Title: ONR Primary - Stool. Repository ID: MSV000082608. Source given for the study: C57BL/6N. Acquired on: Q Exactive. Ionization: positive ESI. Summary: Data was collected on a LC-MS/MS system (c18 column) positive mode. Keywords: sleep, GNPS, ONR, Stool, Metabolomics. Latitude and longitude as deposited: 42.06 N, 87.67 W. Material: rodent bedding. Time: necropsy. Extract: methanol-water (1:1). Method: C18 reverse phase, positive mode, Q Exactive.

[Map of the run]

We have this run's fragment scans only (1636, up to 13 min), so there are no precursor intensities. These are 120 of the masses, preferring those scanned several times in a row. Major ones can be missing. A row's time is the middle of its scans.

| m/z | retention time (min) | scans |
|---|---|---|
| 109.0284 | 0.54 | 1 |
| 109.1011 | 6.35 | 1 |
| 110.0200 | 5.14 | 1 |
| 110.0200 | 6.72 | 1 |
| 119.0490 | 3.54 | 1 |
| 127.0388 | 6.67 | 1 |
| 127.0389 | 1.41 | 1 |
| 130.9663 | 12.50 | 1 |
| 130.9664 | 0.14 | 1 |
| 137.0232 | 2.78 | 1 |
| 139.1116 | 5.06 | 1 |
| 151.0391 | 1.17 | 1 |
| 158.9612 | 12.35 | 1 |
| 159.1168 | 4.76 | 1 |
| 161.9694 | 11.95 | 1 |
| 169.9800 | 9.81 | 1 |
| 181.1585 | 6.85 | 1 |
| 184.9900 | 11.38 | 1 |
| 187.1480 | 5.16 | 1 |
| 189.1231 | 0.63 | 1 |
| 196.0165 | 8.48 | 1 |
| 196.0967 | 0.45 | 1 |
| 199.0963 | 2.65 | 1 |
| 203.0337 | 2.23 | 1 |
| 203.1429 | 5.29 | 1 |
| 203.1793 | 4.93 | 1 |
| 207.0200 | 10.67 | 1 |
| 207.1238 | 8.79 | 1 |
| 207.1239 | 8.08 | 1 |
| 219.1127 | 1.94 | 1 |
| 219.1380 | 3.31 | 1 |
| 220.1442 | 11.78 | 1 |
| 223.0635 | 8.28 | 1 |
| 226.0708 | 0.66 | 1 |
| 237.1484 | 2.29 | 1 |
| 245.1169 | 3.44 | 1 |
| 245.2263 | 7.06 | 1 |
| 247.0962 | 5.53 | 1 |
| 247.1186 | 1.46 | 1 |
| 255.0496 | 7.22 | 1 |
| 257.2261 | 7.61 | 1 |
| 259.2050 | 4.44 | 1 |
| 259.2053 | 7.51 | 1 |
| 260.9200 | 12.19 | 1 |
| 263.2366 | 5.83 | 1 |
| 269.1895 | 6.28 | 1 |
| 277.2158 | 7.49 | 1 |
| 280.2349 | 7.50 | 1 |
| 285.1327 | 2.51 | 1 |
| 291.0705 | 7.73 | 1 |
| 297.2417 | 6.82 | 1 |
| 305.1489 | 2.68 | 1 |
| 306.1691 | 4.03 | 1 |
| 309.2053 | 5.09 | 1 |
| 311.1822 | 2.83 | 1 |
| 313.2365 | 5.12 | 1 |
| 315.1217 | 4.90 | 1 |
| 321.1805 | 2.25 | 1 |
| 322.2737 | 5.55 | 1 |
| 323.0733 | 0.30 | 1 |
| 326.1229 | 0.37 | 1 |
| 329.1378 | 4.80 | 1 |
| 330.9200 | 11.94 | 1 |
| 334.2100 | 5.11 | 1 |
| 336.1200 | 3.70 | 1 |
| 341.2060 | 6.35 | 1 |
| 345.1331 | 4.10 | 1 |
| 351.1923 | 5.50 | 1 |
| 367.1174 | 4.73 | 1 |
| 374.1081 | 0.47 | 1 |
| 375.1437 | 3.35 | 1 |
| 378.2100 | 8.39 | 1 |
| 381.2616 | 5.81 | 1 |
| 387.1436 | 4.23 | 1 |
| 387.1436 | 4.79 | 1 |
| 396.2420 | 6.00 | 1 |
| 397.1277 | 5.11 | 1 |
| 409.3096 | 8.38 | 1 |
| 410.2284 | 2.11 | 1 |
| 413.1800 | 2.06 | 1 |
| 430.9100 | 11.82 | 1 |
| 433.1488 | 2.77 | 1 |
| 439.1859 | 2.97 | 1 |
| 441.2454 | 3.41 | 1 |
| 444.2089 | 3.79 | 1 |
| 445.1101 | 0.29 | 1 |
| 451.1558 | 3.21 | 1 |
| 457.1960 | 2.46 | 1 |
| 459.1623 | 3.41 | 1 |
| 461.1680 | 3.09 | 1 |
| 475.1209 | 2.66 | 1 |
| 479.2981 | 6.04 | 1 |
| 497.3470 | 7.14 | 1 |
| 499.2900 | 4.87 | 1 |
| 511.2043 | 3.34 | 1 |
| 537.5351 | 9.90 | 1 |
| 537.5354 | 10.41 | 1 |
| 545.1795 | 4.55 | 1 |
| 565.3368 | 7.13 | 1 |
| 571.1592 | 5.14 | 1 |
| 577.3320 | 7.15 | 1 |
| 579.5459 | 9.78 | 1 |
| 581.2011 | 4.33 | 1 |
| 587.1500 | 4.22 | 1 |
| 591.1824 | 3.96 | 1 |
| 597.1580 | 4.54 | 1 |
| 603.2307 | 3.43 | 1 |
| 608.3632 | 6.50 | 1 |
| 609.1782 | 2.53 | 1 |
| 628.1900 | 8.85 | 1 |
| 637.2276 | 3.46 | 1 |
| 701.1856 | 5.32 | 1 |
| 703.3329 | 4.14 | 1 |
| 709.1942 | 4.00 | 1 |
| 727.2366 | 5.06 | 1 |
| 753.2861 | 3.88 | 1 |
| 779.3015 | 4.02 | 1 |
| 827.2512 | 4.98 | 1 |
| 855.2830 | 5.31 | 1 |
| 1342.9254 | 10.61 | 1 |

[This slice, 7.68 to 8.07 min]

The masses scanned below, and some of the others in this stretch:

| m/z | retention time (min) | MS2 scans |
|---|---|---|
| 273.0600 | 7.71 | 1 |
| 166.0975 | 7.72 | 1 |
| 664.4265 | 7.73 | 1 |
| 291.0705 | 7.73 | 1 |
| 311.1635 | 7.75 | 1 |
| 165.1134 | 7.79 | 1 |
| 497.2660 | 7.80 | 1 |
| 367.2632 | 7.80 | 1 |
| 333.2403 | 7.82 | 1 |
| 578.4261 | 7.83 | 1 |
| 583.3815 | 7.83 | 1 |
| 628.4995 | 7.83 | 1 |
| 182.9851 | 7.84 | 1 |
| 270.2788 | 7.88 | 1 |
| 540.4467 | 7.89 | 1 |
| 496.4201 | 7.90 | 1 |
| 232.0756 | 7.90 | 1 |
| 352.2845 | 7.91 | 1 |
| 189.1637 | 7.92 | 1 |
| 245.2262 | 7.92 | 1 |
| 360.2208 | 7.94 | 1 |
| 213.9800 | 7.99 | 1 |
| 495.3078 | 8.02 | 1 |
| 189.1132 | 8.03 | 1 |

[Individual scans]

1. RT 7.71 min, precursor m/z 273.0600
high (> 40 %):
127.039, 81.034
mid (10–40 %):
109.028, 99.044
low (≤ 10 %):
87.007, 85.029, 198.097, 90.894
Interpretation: Tentative composition C11H13O8+.
Peaks: 81.034 C5H5O+; 85.029 C4H5O2+; 87.007 C3H3O3+; 99.044 C5H7O2+; 109.028 C6H5O2+; 127.039 C6H7O3+

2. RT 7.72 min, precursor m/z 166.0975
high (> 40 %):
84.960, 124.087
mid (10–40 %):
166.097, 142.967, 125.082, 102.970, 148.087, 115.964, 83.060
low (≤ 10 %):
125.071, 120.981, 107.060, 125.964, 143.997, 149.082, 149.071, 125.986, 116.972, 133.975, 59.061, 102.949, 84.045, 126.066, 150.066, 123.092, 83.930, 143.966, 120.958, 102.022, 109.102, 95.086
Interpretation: Tentative composition C8H12N3O+.

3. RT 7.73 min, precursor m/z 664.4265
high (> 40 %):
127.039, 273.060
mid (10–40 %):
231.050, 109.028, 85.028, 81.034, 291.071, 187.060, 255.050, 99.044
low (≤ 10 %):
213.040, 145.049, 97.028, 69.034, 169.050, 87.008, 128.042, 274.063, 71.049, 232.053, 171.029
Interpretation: Tentative composition C33H62NO12+.
Peaks: 69.034 C4H5O+; 81.034 C5H5O+; 85.028 C4H5O2+; 97.028 C5H5O2+; 99.044 C5H7O2+; 109.028 C6H5O2+; 127.039 C6H7O3+; 145.049 C6H9O4+; 169.050 C8H9O4+; 187.060 C8H11O5+; 213.040 C9H9O6+; 231.050 C9H11O7+; 255.050 C11H11O7+; 273.060 C11H13O8+; 291.071 C11H15O9+

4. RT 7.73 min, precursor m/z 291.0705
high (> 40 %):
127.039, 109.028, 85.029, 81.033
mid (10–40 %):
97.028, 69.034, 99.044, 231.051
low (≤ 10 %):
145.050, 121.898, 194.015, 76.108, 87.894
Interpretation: Ion formula C11H15O9+; adduct and structure open.
Peaks: 69.034 C4H5O+; 81.033 C5H5O+; 85.029 C4H5O2+; 97.028 C5H5O2+; 99.044 C5H7O2+; 109.028 C6H5O2+; 127.039 C6H7O3+; 145.050 C6H9O4+; 231.051 C9H11O7+ loss of C2H4O2

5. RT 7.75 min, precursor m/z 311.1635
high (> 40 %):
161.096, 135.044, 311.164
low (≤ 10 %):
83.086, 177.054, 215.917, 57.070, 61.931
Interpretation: Ion formula C20H23O3+; adduct and structure open. Class: Linear 1,3-diarylpropanoids.
Peaks: 57.070 C4H9+; 83.086 C6H11+; 135.044 C8H7O2+; 161.096 C11H13O+; 177.054 C10H9O3+; 311.164 precursor

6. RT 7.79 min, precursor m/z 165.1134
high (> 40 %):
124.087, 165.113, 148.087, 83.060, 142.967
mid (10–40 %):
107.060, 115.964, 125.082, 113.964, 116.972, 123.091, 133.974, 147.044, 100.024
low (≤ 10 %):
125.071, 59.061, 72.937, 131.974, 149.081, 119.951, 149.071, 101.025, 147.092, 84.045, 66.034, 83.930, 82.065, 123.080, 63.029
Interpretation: Tentative composition C8H13N4+.
Peaks: 59.061 C2H7N2+; 83.060 C4H7N2+ loss of C4H6N2; 107.060 C6H7N2+ loss of C2H6N2; 123.091 C7H11N2+ loss of CH2N2; 124.087 C6H10N3+ loss of C2H3N; 125.082 C5H9N4+ loss of C3H4; 148.087 C8H10N3+ loss of NH3; 149.081 C7H9N4+ loss of CH4; 165.113 precursor

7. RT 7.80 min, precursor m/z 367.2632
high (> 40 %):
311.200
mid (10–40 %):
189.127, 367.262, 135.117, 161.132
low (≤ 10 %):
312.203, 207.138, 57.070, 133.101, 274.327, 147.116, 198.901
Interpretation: Tentative composition C25H35O2+.
Peaks: 57.070 C4H9+; 135.117 C10H15+; 161.132 C12H17+; 189.127 C13H17O+; 207.138 C13H19O2+; 311.200 C21H27O2+ loss of C4H8; 367.262 precursor

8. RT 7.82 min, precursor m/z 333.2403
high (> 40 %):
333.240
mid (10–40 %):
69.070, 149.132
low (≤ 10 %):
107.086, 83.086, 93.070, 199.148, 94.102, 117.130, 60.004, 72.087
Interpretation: Small ions: 149.132 C11H17+, 107.086 C8H11+, 93.070 C7H9+, 83.086 C6H11+, 69.070 C5H9+.

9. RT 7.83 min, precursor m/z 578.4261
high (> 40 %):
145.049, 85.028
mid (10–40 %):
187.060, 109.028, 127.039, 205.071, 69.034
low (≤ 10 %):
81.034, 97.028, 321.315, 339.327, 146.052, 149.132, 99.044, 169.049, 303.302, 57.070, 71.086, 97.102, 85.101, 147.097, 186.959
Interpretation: Small ions: 145.049 C6H9O4+, 127.039 C6H7O3+, 109.028 C6H5O2+, 97.028 C5H5O2+, 85.028 C4H5O2+, 81.034 C5H5O+, 69.034 C4H5O+.

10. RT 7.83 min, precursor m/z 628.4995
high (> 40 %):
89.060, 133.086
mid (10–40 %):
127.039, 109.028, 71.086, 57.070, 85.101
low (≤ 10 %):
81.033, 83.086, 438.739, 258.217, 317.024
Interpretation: C32H70NO10+; most likely C32H66O10 as [M+NH4]+. No structure assigned.
Peaks: 57.070 C4H9+; 71.086 C5H11+; 81.033 C5H5O+; 83.086 C6H11+; 85.101 C6H13+; 89.060 C4H9O2+; 109.028 C6H5O2+; 127.039 C6H7O3+; 133.086 C6H13O3+
Candidates for C32H66O10 [M+NH4]+, with the chance of each: CCCCCCCCCCCCCCOCCOCCOCCOCCOCCOCCOCCOCCOCCO: 39%; not listed: 61%

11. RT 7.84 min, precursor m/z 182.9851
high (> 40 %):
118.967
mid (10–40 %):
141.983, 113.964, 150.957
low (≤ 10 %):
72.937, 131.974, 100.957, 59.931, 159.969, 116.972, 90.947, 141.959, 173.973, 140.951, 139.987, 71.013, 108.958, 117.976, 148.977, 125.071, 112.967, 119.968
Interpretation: Reads as inorganic or metal-containing ion.

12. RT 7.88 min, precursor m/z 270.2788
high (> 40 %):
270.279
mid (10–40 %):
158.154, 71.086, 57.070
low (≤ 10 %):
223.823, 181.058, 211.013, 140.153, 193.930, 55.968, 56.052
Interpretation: C17H36NO+; most likely C17H35NO as [M+H]+. No structure assigned.
Peaks: 57.070 C4H9+; 71.086 C5H11+; 158.154 C9H20NO+; 270.279 precursor
Candidates for C17H35NO [M+H]+, with the chance of each: N,N-bis(2-ethylhexyl)formamide, CCCCC(CC)CN(C=O)CC(CC)CCCC: 28%; N,N-dioctylformamide, CCCCCCCCN(C=O)CCCCCCCC: 6%; N-octylnonanamide, CCCCCCCCNC(=O)CCCCCCCC: 4%; not listed: 62%

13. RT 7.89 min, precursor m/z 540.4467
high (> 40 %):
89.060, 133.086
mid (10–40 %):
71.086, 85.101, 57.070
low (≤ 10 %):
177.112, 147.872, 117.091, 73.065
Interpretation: [M+NH4]+ of C28H58O8; a weak lead is CCCCCCCCCCCCCCOCCOCCOCCOCCOCCOCCOCCO or something close to it. Class: Organooxygen compounds.
Peaks: 57.070 C4H9+; 71.086 C5H11+; 73.065 C4H9O+; 85.101 C6H13+; 117.091 C6H13O2+

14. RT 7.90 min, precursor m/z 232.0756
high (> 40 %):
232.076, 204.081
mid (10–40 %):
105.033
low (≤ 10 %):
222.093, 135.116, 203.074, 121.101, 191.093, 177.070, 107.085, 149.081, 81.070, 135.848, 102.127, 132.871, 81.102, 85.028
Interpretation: Ion formula C16H10NO+; adduct and structure open. This ion alone may not settle the call.
Peaks: 105.033 C7H5O+; 177.070 C14H9+ loss of C2HNO; 203.074 C15H9N+•; 204.081 C15H10N+ loss of CO; 232.076 precursor

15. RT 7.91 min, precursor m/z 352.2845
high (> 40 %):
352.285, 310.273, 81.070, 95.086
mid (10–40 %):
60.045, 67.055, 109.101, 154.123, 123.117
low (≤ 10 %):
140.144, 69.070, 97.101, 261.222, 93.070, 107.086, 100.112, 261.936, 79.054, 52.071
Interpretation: Ion formula C21H38NO3+; adduct and structure open. Class: Fatty Acyls.
Peaks: 60.045 C2H6NO+; 67.055 C5H7+; 69.070 C5H9+; 79.054 C6H7+; 81.070 C6H9+; 93.070 C7H9+; 95.086 C7H11+; 97.101 C7H13+; 100.112 C6H14N+; 107.086 C8H11+; 109.101 C8H13+; 123.117 C9H15+; 140.144 C9H18N+; 154.123 C9H16NO+; 261.222 C18H29O+ loss of C3H9NO2; 310.273 C19H36NO2+ loss of C2H2O; 352.285 precursor

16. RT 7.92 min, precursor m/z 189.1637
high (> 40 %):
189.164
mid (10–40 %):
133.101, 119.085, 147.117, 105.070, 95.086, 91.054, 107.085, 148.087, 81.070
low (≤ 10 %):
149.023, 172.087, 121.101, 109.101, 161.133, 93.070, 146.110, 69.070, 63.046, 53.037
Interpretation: Ion formula C14H21+; adduct and structure open.
Peaks: 69.070 C5H9+; 81.070 C6H9+; 91.054 C7H7+ loss of C7H14; 93.070 C7H9+ loss of C7H12; 95.086 C7H11+ loss of C7H10; 105.070 C8H9+ loss of C6H12; 107.085 C8H11+ loss of C6H10; 109.101 C8H13+ loss of C6H8; 119.085 C9H11+ loss of C5H10; 121.101 C9H13+ loss of C5H8; 133.101 C10H13+ loss of C4H8; 147.117 C11H15+ loss of C3H6; 161.133 C12H17+ loss of C2H4; 189.164 precursor

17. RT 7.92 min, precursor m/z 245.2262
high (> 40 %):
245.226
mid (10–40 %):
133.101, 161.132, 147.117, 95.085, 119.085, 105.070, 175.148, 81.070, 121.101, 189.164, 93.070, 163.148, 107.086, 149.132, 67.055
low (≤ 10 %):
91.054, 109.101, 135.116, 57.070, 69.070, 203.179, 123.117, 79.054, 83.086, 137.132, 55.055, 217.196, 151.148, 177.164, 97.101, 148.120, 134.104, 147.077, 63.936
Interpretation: Ion formula C18H29+; adduct and structure open.
Peaks: 55.055 C4H7+; 57.070 C4H9+; 67.055 C5H7+; 69.070 C5H9+; 79.054 C6H7+; 81.070 C6H9+; 83.086 C6H11+; 91.054 C7H7+; 93.070 C7H9+; 95.085 C7H11+; 97.101 C7H13+; 105.070 C8H9+; 107.086 C8H11+; 109.101 C8H13+; 119.085 C9H11+; 121.101 C9H13+; 123.117 C9H15+; 133.101 C10H13+; 135.116 C10H15+; 137.132 C10H17+; 147.117 C11H15+ loss of C7H14; 149.132 C11H17+ loss of C7H12; 151.148 C11H19+ loss of C7H10; 161.132 C12H17+ loss of C6H12; 163.148 C12H19+ loss of C6H10; 175.148 C13H19+ loss of C5H10; 177.164 C13H21+ loss of C5H8; 189.164 C14H21+ loss of C4H8; 203.179 C15H23+ loss of C3H6; 217.196 C16H25+ loss of C2H4; 245.226 precursor

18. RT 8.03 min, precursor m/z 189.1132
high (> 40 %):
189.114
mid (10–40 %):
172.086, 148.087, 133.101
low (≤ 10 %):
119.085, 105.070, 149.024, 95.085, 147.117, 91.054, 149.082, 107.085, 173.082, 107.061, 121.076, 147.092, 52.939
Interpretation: Ion formula C10H13N4+; adduct and structure open.
Peaks: 91.054 C7H7+ loss of C3H6N4; 95.085 C7H11+ loss of C3H2N4; 105.070 C8H9+ loss of C2H4N4; 107.061 C6H7N2+ loss of C4H6N2; 107.085 C8H11+ loss of C2H2N4; 121.076 C7H9N2+ loss of C3H4N2; 147.092 C9H11N2+ loss of CH2N2; 148.087 C8H10N3+ loss of C2H3N; 149.082 C7H9N4+ loss of C3H4; 172.086 C10H10N3+ loss of NH3; 173.082 C9H9N4+ loss of CH4; 189.114 precursor

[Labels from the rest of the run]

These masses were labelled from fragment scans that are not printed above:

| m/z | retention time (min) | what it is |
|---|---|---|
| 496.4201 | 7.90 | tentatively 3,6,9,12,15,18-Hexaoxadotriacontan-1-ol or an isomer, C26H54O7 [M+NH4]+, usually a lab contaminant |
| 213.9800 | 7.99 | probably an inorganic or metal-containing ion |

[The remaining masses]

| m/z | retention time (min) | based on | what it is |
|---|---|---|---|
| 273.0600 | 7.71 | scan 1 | tentatively C11H13O8+ |
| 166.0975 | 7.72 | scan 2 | tentatively C8H12N3O+ |
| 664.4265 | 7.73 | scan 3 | tentatively C33H62NO12+ |
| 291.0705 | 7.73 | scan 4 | C11H15O9+ |
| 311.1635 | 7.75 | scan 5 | C20H23O3+ |
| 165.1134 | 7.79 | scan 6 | tentatively C8H13N4+ |
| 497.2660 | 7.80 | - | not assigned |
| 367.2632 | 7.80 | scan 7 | tentatively C25H35O2+ |
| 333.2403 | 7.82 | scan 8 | not assigned |
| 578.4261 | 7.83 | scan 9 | not assigned |
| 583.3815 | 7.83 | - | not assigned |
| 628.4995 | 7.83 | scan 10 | probably C32H66O10 [M+NH4]+ |
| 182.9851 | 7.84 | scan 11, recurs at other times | probably an inorganic or metal-containing ion (perhaps background, or a peak's tail) |
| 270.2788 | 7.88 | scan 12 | probably C17H35NO [M+H]+ |
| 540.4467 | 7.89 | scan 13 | tentatively CCCCCCCCCCCCCCOCCOCCOCCOCCOCCOCCOCCO or an isomer, C28H58O8 [M+NH4]+, usually a lab contaminant |
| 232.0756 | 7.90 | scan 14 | probably C16H10NO+ |
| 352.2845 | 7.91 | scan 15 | C21H38NO3+ |
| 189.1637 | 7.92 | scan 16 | C14H21+ |
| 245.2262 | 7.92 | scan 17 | C18H29+ |
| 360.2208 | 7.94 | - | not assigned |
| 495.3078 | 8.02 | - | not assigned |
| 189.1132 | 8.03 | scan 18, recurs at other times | C10H13N4+ (perhaps background, or a peak's tail) |